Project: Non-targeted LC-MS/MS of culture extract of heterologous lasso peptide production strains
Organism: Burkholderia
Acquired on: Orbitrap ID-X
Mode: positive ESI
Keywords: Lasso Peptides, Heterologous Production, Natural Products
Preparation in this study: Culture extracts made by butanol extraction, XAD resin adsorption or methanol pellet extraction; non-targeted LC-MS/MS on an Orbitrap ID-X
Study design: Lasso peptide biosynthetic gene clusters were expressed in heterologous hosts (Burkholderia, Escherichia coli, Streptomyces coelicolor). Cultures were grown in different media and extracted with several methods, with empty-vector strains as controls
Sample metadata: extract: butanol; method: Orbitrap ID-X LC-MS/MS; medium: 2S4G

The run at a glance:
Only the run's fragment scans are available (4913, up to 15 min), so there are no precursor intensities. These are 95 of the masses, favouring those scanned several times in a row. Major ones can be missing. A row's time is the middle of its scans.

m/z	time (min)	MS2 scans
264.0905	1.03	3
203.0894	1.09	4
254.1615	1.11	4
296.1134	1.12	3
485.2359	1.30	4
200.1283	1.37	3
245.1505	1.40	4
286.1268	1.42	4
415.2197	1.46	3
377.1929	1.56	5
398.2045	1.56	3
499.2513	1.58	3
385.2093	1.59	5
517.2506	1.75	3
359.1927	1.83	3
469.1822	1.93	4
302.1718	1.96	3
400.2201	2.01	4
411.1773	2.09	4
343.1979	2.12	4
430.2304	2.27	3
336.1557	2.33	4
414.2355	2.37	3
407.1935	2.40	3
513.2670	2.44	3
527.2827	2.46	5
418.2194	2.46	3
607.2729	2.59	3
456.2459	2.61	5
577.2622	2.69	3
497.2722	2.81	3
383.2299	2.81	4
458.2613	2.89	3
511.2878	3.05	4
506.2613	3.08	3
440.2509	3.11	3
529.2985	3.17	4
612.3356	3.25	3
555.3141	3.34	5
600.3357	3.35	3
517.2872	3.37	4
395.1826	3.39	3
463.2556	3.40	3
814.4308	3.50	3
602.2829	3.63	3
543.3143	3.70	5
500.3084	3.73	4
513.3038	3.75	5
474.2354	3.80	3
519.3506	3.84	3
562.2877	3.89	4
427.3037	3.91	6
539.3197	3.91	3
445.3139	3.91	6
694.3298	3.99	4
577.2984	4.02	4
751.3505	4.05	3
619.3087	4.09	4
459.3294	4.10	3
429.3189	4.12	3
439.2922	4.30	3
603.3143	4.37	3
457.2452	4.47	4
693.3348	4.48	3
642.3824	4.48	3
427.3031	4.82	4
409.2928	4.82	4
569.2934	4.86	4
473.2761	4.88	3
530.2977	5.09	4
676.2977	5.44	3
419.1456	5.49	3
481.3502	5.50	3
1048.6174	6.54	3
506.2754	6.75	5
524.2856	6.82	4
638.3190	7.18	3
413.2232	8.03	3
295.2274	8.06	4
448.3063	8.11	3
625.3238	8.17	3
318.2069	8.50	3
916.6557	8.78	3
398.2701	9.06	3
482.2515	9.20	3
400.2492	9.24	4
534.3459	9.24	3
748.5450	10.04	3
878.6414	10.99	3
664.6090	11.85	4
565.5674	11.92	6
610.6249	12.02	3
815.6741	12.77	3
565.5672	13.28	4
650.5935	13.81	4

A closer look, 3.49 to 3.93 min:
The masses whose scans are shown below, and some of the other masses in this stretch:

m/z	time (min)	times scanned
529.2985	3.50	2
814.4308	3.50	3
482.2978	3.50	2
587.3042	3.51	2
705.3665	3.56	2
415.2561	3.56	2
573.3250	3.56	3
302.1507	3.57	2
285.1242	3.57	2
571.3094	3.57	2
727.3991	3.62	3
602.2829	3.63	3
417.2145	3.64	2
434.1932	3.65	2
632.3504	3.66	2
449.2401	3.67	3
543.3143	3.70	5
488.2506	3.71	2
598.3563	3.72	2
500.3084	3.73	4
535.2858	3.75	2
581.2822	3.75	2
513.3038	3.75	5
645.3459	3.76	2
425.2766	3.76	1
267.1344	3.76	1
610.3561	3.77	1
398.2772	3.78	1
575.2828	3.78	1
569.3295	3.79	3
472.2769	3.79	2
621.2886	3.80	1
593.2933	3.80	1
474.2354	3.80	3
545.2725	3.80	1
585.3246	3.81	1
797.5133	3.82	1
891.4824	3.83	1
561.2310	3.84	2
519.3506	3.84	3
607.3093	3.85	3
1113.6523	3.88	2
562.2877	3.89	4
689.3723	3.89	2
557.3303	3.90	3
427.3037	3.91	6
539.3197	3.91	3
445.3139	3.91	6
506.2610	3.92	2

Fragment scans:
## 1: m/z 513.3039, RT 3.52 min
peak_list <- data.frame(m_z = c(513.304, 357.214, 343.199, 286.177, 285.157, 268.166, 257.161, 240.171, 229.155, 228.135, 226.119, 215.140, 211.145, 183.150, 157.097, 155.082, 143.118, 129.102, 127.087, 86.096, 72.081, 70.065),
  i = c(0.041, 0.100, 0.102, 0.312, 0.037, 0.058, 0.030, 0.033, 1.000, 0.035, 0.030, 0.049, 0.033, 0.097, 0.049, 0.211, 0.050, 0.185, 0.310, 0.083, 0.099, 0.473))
Ion C23H41N6O7+, likely [M+H]+ of C23H40N6O7; structure open.
Assigned peaks:
513.304: C23H41N6O7+ (precursor)
357.214: C16H29N4O5+
343.199: C15H27N4O5+
286.177: C13H24N3O4+
268.166: C13H22N3O3+
229.155: C11H21N2O3+
215.140: C10H19N2O3+
183.150: C10H19N2O+
157.097: C7H13N2O2+
155.082: C7H11N2O2+
143.118: C7H15N2O+
129.102: C6H13N2O+
127.087: C6H11N2O+
86.096: C5H12N+
72.081: C4H10N+
70.065: C4H8N+

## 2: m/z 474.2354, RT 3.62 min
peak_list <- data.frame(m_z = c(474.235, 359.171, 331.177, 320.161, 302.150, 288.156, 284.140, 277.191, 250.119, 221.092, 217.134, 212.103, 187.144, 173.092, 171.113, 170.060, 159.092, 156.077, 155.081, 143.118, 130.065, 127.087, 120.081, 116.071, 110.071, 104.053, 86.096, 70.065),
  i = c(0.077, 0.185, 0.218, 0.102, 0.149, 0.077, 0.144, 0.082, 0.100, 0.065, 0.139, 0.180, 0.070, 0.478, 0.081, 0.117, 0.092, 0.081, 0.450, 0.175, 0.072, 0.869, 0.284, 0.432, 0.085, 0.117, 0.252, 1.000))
Ion C23H32N5O6+, likely [M+H]+ of C23H31N5O6; structure open.
Structure candidates for C23H31N5O6 [M+H]+, most likely first:
NCC(=O)N1CCCC1C(=O)NC(Cc1ccccc1)C(=O)N1CCCC1C(=O)NCC(=O)O (in silico) 4%
O=C(CNC(=O)C1CCCN1)NCC(=O)NC(Cc1ccccc1)C(=O)N1CCCC1C(=O)O (in silico) 3%
NCC(=O)N1CCCC1C(=O)NCC(=O)NC(Cc1ccccc1)C(=O)N1CCCC1C(=O)O (in silico) 3%
O=C(O)CNC(=O)C(Cc1ccccc1)NC(=O)C1CCCN1C(=O)CNC(=O)C1CCCN1 (in silico) 3%
something else 87%
Assigned peaks:
474.235: C23H32N5O6+ (precursor)
359.171: C18H23N4O4+
331.177: C17H23N4O3+
320.161: C16H22N3O4+
302.150: C16H20N3O3+
288.156: C12H22N3O5+
284.140: C16H18N3O2+
277.191: C16H25N2O2+
250.119: C12H16N3O3+
221.092: C11H13N2O3+
217.134: C13H17N2O+
212.103: C9H14N3O3+
187.144: C9H19N2O2+
173.092: C7H13N2O3+
171.113: C8H15N2O2+
170.060: C11H8NO+
159.092: C10H11N2+
156.077: C6H10N3O2+
155.081: C7H11N2O2+
143.118: C7H15N2O+
130.065: C9H8N+
127.087: C6H11N2O+
120.081: C8H10N+
116.071: C5H10NO2+
110.071: C5H8N3+
86.096: C5H12N+
70.065: C4H8N+

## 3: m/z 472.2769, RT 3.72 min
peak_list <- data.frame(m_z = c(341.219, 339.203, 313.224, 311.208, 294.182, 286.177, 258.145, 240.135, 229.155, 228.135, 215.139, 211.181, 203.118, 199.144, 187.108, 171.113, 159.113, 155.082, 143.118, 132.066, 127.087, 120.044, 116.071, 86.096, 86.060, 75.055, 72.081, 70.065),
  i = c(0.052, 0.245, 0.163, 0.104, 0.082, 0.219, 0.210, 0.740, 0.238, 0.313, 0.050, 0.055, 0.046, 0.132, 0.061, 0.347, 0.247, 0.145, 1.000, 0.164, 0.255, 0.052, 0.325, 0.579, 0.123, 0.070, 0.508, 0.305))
Ion C21H38N5O7+, likely [M+H]+ of C21H37N5O7; structure open.
Assigned peaks:
341.219: C16H29N4O4+
339.203: C16H27N4O4+
313.224: C15H29N4O3+
311.208: C15H27N4O3+
294.182: C15H24N3O3+
286.177: C13H24N3O4+
258.145: C11H20N3O4+
240.135: C11H18N3O3+
229.155: C11H21N2O3+
228.135: C10H18N3O3+
215.139: C10H19N2O3+
211.181: C12H23N2O+
203.118: C12H15N2O+
199.144: C10H19N2O2+
187.108: C8H15N2O3+
171.113: C8H15N2O2+
159.113: C7H15N2O2+
155.082: C7H11N2O2+
143.118: C7H15N2O+
132.066: C5H10NO3+
127.087: C6H11N2O+
120.044: C7H6NO+
116.071: C5H10NO2+
86.096: C5H12N+
86.060: C4H8NO+
75.055: C2H7N2O+
72.081: C4H10N+
70.065: C4H8N+

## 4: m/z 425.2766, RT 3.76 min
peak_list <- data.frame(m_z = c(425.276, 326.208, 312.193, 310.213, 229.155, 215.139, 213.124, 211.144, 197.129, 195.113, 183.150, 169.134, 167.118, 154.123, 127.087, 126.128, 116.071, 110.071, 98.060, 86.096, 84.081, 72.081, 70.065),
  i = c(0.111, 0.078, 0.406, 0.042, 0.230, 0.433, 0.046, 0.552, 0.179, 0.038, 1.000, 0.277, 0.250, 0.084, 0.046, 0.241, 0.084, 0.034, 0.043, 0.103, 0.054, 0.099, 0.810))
Ion C21H37N4O5+, likely [M+H]+ of C21H36N4O5; structure open. Class: Polypeptides.
Assigned peaks:
425.276: C21H37N4O5+ (precursor)
326.208: C16H28N3O4+ loss of C5H9NO
312.193: C15H26N3O4+
310.213: C16H28N3O3+
229.155: C11H21N2O3+
215.139: C10H19N2O3+
213.124: C10H17N2O3+
211.144: C11H19N2O2+
197.129: C10H17N2O2+
183.150: C10H19N2O+
169.134: C9H17N2O+
167.118: C9H15N2O+
154.123: C9H16NO+
127.087: C6H11N2O+
126.128: C8H16N+
116.071: C5H10NO2+
98.060: C5H8NO+
86.096: C5H12N+
84.081: C5H10N+
72.081: C4H10N+
70.065: C4H8N+

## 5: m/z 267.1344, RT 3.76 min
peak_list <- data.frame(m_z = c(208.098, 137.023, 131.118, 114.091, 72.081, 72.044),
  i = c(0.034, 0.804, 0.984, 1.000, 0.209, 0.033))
Ion C13H19N2O4+, likely [M+H]+ of C13H18N2O4; structure open.
Structure candidates for C13H18N2O4 [M+H]+, most likely first:
CC(=O)NCCCCNC(=O)c1cccc(O)c1O (in silico) 21%
something else 79%
Assigned peaks:
137.023: C7H5O3+
131.118: C6H15N2O+
114.091: C6H12NO+
72.081: C4H10N+

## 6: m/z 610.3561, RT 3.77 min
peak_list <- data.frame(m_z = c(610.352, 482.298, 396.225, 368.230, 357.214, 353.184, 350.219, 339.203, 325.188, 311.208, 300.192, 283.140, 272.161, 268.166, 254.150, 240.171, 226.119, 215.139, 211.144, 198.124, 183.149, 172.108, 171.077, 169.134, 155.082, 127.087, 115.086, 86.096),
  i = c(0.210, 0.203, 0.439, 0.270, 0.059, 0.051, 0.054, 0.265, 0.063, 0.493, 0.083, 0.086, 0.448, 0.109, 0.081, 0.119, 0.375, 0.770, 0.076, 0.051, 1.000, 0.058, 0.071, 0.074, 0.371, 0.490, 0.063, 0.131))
Ion C28H48N7O8+, likely [M+H]+ of C28H47N7O8; structure open. Class: Polypeptides.
Assigned peaks:
610.352: C28H48N7O8+ (precursor)
482.298: C23H40N5O6+
396.225: C18H30N5O5+
368.230: C17H30N5O4+
357.214: C16H29N4O5+
350.219: C17H28N5O3+
339.203: C16H27N4O4+
325.188: C15H25N4O4+
311.208: C15H27N4O3+
283.140: C12H19N4O4+
268.166: C13H22N3O3+
254.150: C12H20N3O3+
240.171: C12H22N3O2+
226.119: C10H16N3O3+
215.139: C10H19N2O3+
211.144: C11H19N2O2+
198.124: C9H16N3O2+
183.149: C10H19N2O+
172.108: C7H14N3O2+
171.077: C7H11N2O3+
169.134: C9H17N2O+
155.082: C7H11N2O2+
127.087: C6H11N2O+
115.086: C5H11N2O+
86.096: C5H12N+

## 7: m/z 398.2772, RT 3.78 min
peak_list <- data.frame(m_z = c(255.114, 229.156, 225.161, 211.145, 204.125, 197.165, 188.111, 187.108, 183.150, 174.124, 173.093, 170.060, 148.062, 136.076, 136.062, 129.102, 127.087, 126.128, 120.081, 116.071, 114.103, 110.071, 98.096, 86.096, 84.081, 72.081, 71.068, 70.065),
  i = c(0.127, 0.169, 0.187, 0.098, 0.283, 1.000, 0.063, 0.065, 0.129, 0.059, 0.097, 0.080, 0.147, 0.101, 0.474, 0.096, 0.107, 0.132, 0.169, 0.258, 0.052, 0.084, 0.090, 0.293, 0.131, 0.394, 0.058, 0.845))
Ranked ion formulas (unconfirmed): C19H36N5O4+, score 0.22. Fragments with one fitting formula: 173.093 C7H13N2O3+, 148.062 C6H6N5+, 136.076 C8H10NO+, 136.062 C5H6N5+, 129.102 C6H13N2O+, 127.087 C6H11N2O+, 126.128 C8H16N+, 120.081 C8H10N+, 116.071 C5H10NO2+, 114.103 C5H12N3+, 110.071 C5H8N3+, 98.096 C6H12N+, 86.096 C5H12N+, 84.081 C5H10N+, 72.081 C4H10N+, 70.065 C4H8N+.

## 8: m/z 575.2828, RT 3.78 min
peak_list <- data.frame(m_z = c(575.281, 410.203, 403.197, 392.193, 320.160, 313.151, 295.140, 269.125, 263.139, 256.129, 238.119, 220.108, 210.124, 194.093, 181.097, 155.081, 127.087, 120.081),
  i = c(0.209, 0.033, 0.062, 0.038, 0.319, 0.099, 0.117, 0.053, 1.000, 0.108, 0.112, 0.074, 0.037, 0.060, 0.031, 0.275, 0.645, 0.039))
Ion C27H39N6O8+, likely [M+H]+ of C27H38N6O8; structure open. Class: Polypeptides.
Structure candidates for C27H38N6O8 [M+H]+, most likely first:
CC(O)C(NC(=O)C1CCCN1C(=O)CN)C(=O)NCC(=O)N1CCCC1C(=O)NC(Cc1ccccc1)C(=O)O (in silico) 16%
something else 84%
Assigned peaks:
575.281: C27H39N6O8+ (precursor)
403.197: C20H27N4O5+
320.160: C16H22N3O4+
313.151: C13H21N4O5+
295.140: C13H19N4O4+
269.125: C11H17N4O4+
263.139: C14H19N2O3+
256.129: C11H18N3O4+
238.119: C11H16N3O3+
220.108: C11H14N3O2+
194.093: C9H12N3O2+
155.081: C7H11N2O2+
127.087: C6H11N2O+

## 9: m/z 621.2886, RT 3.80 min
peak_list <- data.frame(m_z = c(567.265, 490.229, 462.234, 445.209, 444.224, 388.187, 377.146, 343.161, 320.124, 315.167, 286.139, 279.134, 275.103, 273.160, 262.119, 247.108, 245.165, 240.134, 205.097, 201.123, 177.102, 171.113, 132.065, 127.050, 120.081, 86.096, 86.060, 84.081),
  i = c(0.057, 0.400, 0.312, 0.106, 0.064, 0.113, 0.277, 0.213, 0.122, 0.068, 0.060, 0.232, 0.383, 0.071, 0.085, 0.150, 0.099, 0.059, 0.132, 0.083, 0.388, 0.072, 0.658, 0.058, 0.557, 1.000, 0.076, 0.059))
Ion C28H41N6O10+, likely [M+H]+ of C28H40N6O10; structure open.
Assigned peaks:
567.265: C26H39N4O10+ loss of C2H2N2
490.229: C23H32N5O7+
388.187: C20H26N3O5+
320.124: C15H18N3O5+
315.167: C13H23N4O5+
286.139: C12H20N3O5+
275.103: C14H15N2O4+
273.160: C16H21N2O2+
262.119: C13H16N3O3+
247.108: C13H15N2O3+
245.165: C15H21N2O+
240.134: C11H18N3O3+
205.097: C11H13N2O2+
201.123: C9H17N2O3+
177.102: C10H13N2O+
171.113: C8H15N2O2+
132.065: C5H10NO3+
127.050: C5H7N2O2+
120.081: C8H10N+
86.096: C5H12N+
86.060: C4H8NO+
84.081: C5H10N+

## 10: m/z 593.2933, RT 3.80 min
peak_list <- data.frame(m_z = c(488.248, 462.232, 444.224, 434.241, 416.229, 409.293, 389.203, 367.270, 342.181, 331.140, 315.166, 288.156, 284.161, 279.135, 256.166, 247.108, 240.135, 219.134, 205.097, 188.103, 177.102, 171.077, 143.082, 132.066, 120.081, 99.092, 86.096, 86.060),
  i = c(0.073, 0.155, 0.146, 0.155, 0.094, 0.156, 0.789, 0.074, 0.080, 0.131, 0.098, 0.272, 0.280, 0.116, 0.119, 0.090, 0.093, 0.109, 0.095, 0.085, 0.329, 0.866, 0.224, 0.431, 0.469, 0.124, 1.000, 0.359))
Ion C27H41N6O9+, likely [M+H]+ of C27H40N6O9; structure open.
Assigned peaks:
462.232: C19H34N4O9+•
409.293: C20H37N6O3+
389.203: C16H29N4O7+
342.181: C19H24N3O3+
288.156: C12H22N3O5+
284.161: C13H22N3O4+
256.166: C12H22N3O3+
247.108: C13H15N2O3+
240.135: C11H18N3O3+
219.134: C9H19N2O4+
205.097: C11H13N2O2+
188.103: C7H14N3O3+
177.102: C10H13N2O+
171.077: C7H11N2O3+
143.082: C6H11N2O2+
132.066: C5H10NO3+
120.081: C8H10N+
99.092: C5H11N2+
86.096: C5H12N+
86.060: C4H8NO+

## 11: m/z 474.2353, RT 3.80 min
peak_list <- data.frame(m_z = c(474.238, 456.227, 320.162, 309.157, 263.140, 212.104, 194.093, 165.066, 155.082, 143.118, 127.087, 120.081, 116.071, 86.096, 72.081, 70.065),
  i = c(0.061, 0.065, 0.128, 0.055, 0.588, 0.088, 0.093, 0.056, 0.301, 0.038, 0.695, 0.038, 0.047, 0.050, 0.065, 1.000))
Ion C23H32N5O6+, likely [M+H]+ of C23H31N5O6; structure open.
Structure candidates for C23H31N5O6 [M+H]+, most likely first:
NCC(=O)N1CCCC1C(=O)NCC(=O)N1CCCC1C(=O)NC(Cc1ccccc1)C(=O)O (in silico) 19%
something else 81%
Assigned peaks:
474.238: C23H32N5O6+ (precursor)
263.140: C14H19N2O3+
212.104: C9H14N3O3+
194.093: C9H12N3O2+
165.066: C8H9N2O2+
155.082: C7H11N2O2+
127.087: C6H11N2O+
116.071: C5H10NO2+
86.096: C5H12N+
72.081: C4H10N+
70.065: C4H8N+

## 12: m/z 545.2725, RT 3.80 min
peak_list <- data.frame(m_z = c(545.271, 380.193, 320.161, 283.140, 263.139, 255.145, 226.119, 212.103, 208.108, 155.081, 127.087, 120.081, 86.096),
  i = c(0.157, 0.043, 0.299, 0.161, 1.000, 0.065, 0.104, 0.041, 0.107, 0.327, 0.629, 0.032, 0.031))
Ion C26H37N6O7+, likely [M+H]+ of C26H36N6O7; structure open.
Structure candidates for C26H36N6O7 [M+H]+, most likely first:
CC(NC(=O)C1CCCN1C(=O)CN)C(=O)NCC(=O)N1CCCC1C(=O)NC(Cc1ccccc1)C(=O)O (in silico) 19%
something else 81%
Assigned peaks:
545.271: C26H37N6O7+ (precursor)
380.193: C17H26N5O5+
320.161: C16H22N3O4+
283.140: C12H19N4O4+
263.139: C14H19N2O3+
255.145: C11H19N4O3+
226.119: C10H16N3O3+
212.103: C9H14N3O3+
208.108: C10H14N3O2+
155.081: C7H11N2O2+
127.087: C6H11N2O+

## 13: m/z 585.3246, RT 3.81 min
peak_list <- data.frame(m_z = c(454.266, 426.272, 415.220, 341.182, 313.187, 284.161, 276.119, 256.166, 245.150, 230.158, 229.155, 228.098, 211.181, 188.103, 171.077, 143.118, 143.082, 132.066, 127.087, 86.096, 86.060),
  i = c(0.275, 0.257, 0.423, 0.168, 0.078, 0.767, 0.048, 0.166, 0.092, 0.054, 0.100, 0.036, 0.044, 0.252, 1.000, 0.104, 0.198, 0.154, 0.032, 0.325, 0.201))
Ion C26H45N6O9+, likely [M+H]+ of C26H44N6O9; structure open. Class: Carboxylic acids and derivatives.
Assigned peaks:
454.266: C21H36N5O6+
426.272: C20H36N5O5+
415.220: C18H31N4O7+
341.182: C15H25N4O5+
313.187: C14H25N4O4+
284.161: C13H22N3O4+
276.119: C10H18N3O6+
256.166: C12H22N3O3+
229.155: C11H21N2O3+
211.181: C12H23N2O+
188.103: C7H14N3O3+
171.077: C7H11N2O3+
143.118: C7H15N2O+
143.082: C6H11N2O2+
132.066: C5H10NO3+
86.096: C5H12N+
86.060: C4H8NO+

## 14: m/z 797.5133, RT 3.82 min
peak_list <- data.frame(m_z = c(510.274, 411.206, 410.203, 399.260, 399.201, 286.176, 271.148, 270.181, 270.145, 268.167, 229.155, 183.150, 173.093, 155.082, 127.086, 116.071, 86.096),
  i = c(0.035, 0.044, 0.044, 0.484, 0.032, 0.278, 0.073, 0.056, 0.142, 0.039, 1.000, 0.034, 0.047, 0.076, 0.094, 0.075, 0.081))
Ion C38H69N8O10+, likely [2M+H]+ of C19H34N4O5; structure open. This ion alone may not settle the call.
Assigned peaks:
411.206: C27H27N2O2+
270.181: C13H24N3O3+
229.155: C11H21N2O3+
173.093: C7H13N2O3+
155.082: C7H11N2O2+
127.086: C6H11N2O+
116.071: C5H10NO2+
86.096: C5H12N+

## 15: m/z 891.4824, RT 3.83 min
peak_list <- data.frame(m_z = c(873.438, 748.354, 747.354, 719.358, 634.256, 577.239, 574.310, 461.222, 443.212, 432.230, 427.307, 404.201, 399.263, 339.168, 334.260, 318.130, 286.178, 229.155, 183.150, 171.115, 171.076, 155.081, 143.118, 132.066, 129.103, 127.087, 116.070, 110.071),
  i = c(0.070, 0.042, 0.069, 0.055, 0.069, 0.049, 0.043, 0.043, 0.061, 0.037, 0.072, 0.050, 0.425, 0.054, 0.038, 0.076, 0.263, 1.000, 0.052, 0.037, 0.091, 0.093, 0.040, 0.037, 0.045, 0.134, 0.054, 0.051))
Fragments with one fitting formula: 171.076 C7H11N2O3+, 155.081 C7H11N2O2+, 127.087 C6H11N2O+, 116.070 C5H10NO2+, 110.071 C5H8N3+.

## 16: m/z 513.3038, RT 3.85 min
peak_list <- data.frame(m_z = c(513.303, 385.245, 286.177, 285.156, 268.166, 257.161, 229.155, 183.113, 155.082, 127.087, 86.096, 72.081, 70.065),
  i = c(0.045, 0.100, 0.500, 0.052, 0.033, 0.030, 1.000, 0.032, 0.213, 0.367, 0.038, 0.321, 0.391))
Ion C23H41N6O7+, likely [M+H]+ of C23H40N6O7; structure open. Class: Polypeptides.
Assigned peaks:
513.303: C23H41N6O7+ (precursor)
385.245: C18H33N4O5+
286.177: C13H24N3O4+
285.156: C12H21N4O4+
229.155: C11H21N2O3+
155.082: C7H11N2O2+
127.087: C6H11N2O+
72.081: C4H10N+
70.065: C4H8N+

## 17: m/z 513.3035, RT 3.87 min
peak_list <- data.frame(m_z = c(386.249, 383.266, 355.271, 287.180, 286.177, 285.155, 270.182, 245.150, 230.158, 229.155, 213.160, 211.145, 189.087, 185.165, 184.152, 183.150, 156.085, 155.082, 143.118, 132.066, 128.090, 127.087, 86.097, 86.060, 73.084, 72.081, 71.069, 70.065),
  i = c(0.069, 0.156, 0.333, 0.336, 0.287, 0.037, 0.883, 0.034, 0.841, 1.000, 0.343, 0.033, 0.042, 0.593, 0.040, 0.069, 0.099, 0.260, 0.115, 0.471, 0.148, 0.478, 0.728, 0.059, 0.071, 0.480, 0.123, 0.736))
Ion formula probably C23H41N6O7+.
Assigned peaks:
383.266: C19H35N4O4+
355.271: C18H35N4O3+
286.177: C13H24N3O4+
270.182: C13H24N3O3+
229.155: C11H21N2O3+
213.160: C11H21N2O2+
189.087: C7H13N2O4+
185.165: C10H21N2O+
183.150: C10H19N2O+
155.082: C7H11N2O2+
143.118: C7H15N2O+
132.066: C5H10NO3+
127.087: C6H11N2O+
86.097: C5H12N+
86.060: C4H8NO+
72.081: C4H10N+
70.065: C4H8N+

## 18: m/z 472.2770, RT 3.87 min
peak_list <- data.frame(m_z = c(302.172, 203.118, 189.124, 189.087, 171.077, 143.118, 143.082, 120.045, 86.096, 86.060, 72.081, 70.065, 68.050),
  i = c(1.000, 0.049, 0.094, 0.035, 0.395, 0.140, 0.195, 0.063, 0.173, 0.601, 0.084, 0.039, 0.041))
Ion C21H38N5O7+, likely [M+H]+ of C21H37N5O7; structure open.
Assigned peaks:
302.172: C13H24N3O5+
203.118: C12H15N2O+
189.124: C8H17N2O3+
171.077: C7H11N2O3+
143.118: C7H15N2O+
143.082: C6H11N2O2+
120.045: C7H6NO+
86.096: C5H12N+
86.060: C4H8NO+
72.081: C4H10N+
68.050: C4H6N+

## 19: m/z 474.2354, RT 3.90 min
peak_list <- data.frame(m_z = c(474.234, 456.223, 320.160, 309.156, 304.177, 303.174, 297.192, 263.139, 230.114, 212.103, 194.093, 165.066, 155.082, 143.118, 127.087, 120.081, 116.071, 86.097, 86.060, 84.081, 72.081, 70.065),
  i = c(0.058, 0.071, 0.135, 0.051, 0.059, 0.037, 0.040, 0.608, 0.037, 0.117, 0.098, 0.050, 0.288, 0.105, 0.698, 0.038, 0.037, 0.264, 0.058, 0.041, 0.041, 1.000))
Ion C23H32N5O6+, likely [M+H]+ of C23H31N5O6; structure open.
Structure candidates for C23H31N5O6 [M+H]+, most likely first:
NCC(=O)N1CCCC1C(=O)NCC(=O)N1CCCC1C(=O)NC(Cc1ccccc1)C(=O)O (in silico) 19%
something else 81%
Assigned peaks:
474.234: C23H32N5O6+ (precursor)
456.223: C23H30N5O5+ loss of H2O
320.160: C16H22N3O4+
309.156: C14H21N4O4+
297.192: C14H25N4O3+
263.139: C14H19N2O3+
212.103: C9H14N3O3+
194.093: C9H12N3O2+
165.066: C8H9N2O2+
155.082: C7H11N2O2+
143.118: C7H15N2O+
127.087: C6H11N2O+
86.097: C5H12N+
86.060: C4H8NO+
84.081: C5H10N+
72.081: C4H10N+
70.065: C4H8N+

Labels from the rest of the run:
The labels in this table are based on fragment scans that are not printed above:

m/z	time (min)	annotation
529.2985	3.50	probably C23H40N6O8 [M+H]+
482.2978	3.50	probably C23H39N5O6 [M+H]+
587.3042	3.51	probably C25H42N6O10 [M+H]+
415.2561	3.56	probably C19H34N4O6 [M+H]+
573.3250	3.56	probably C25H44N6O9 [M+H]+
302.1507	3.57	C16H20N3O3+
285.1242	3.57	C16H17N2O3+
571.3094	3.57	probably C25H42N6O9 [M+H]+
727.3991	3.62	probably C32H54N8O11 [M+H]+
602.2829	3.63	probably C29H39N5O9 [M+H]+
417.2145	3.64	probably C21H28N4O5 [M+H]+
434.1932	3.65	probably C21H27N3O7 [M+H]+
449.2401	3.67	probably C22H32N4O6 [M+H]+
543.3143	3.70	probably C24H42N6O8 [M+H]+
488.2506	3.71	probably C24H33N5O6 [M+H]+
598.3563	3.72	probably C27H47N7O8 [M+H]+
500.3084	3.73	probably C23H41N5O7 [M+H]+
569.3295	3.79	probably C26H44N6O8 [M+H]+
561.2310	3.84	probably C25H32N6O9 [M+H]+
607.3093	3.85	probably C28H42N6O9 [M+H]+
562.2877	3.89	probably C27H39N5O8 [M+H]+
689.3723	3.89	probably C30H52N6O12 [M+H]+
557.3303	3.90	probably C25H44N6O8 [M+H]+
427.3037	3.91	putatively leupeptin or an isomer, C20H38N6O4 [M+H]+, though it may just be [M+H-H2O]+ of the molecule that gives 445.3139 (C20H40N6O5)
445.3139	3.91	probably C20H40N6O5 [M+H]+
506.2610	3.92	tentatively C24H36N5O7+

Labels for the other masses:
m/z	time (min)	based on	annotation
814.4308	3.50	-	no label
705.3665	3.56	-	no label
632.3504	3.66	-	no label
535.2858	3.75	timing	probably [M+Na]+ of the molecule that gives 513.3038 (C23H40N6O7)
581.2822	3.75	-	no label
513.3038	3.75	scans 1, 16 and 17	probably C23H40N6O7 [M+H]+
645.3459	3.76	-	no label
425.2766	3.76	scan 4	probably C21H36N4O5 [M+H]+
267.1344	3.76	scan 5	probably C13H18N2O4 [M+H]+
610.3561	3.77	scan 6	probably C28H47N7O8 [M+H]+
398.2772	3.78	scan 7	no label
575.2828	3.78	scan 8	probably C27H38N6O8 [M+H]+
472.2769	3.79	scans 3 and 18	probably C21H37N5O7 [M+H]+
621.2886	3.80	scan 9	probably C28H40N6O10 [M+H]+
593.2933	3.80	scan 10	probably C27H40N6O9 [M+H]+
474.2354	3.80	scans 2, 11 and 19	probably C23H31N5O6 [M+H]+
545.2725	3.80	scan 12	probably C26H36N6O7 [M+H]+
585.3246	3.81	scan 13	probably C26H44N6O9 [M+H]+
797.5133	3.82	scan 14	probably C19H34N4O5 [2M+H]+
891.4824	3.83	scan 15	no label
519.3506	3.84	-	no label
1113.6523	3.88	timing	probably [2M+H]+ of the molecule that gives 557.3303 (C25H44N6O8)
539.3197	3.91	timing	probably [M+H-H2O]+ of the molecule that gives 557.3303 (C25H44N6O8)

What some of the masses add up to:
- At 3.75 min, 2 masses probably come from one molecule, C23H40N6O7: 513.3038 [M+H]+ and 535.2858 [M+Na]+.
- At 3.90 min, 3 masses probably come from one molecule, C25H44N6O8: 557.3303 [M+H]+, 539.3197 [M+H-H2O]+ and 1113.6523 [2M+H]+.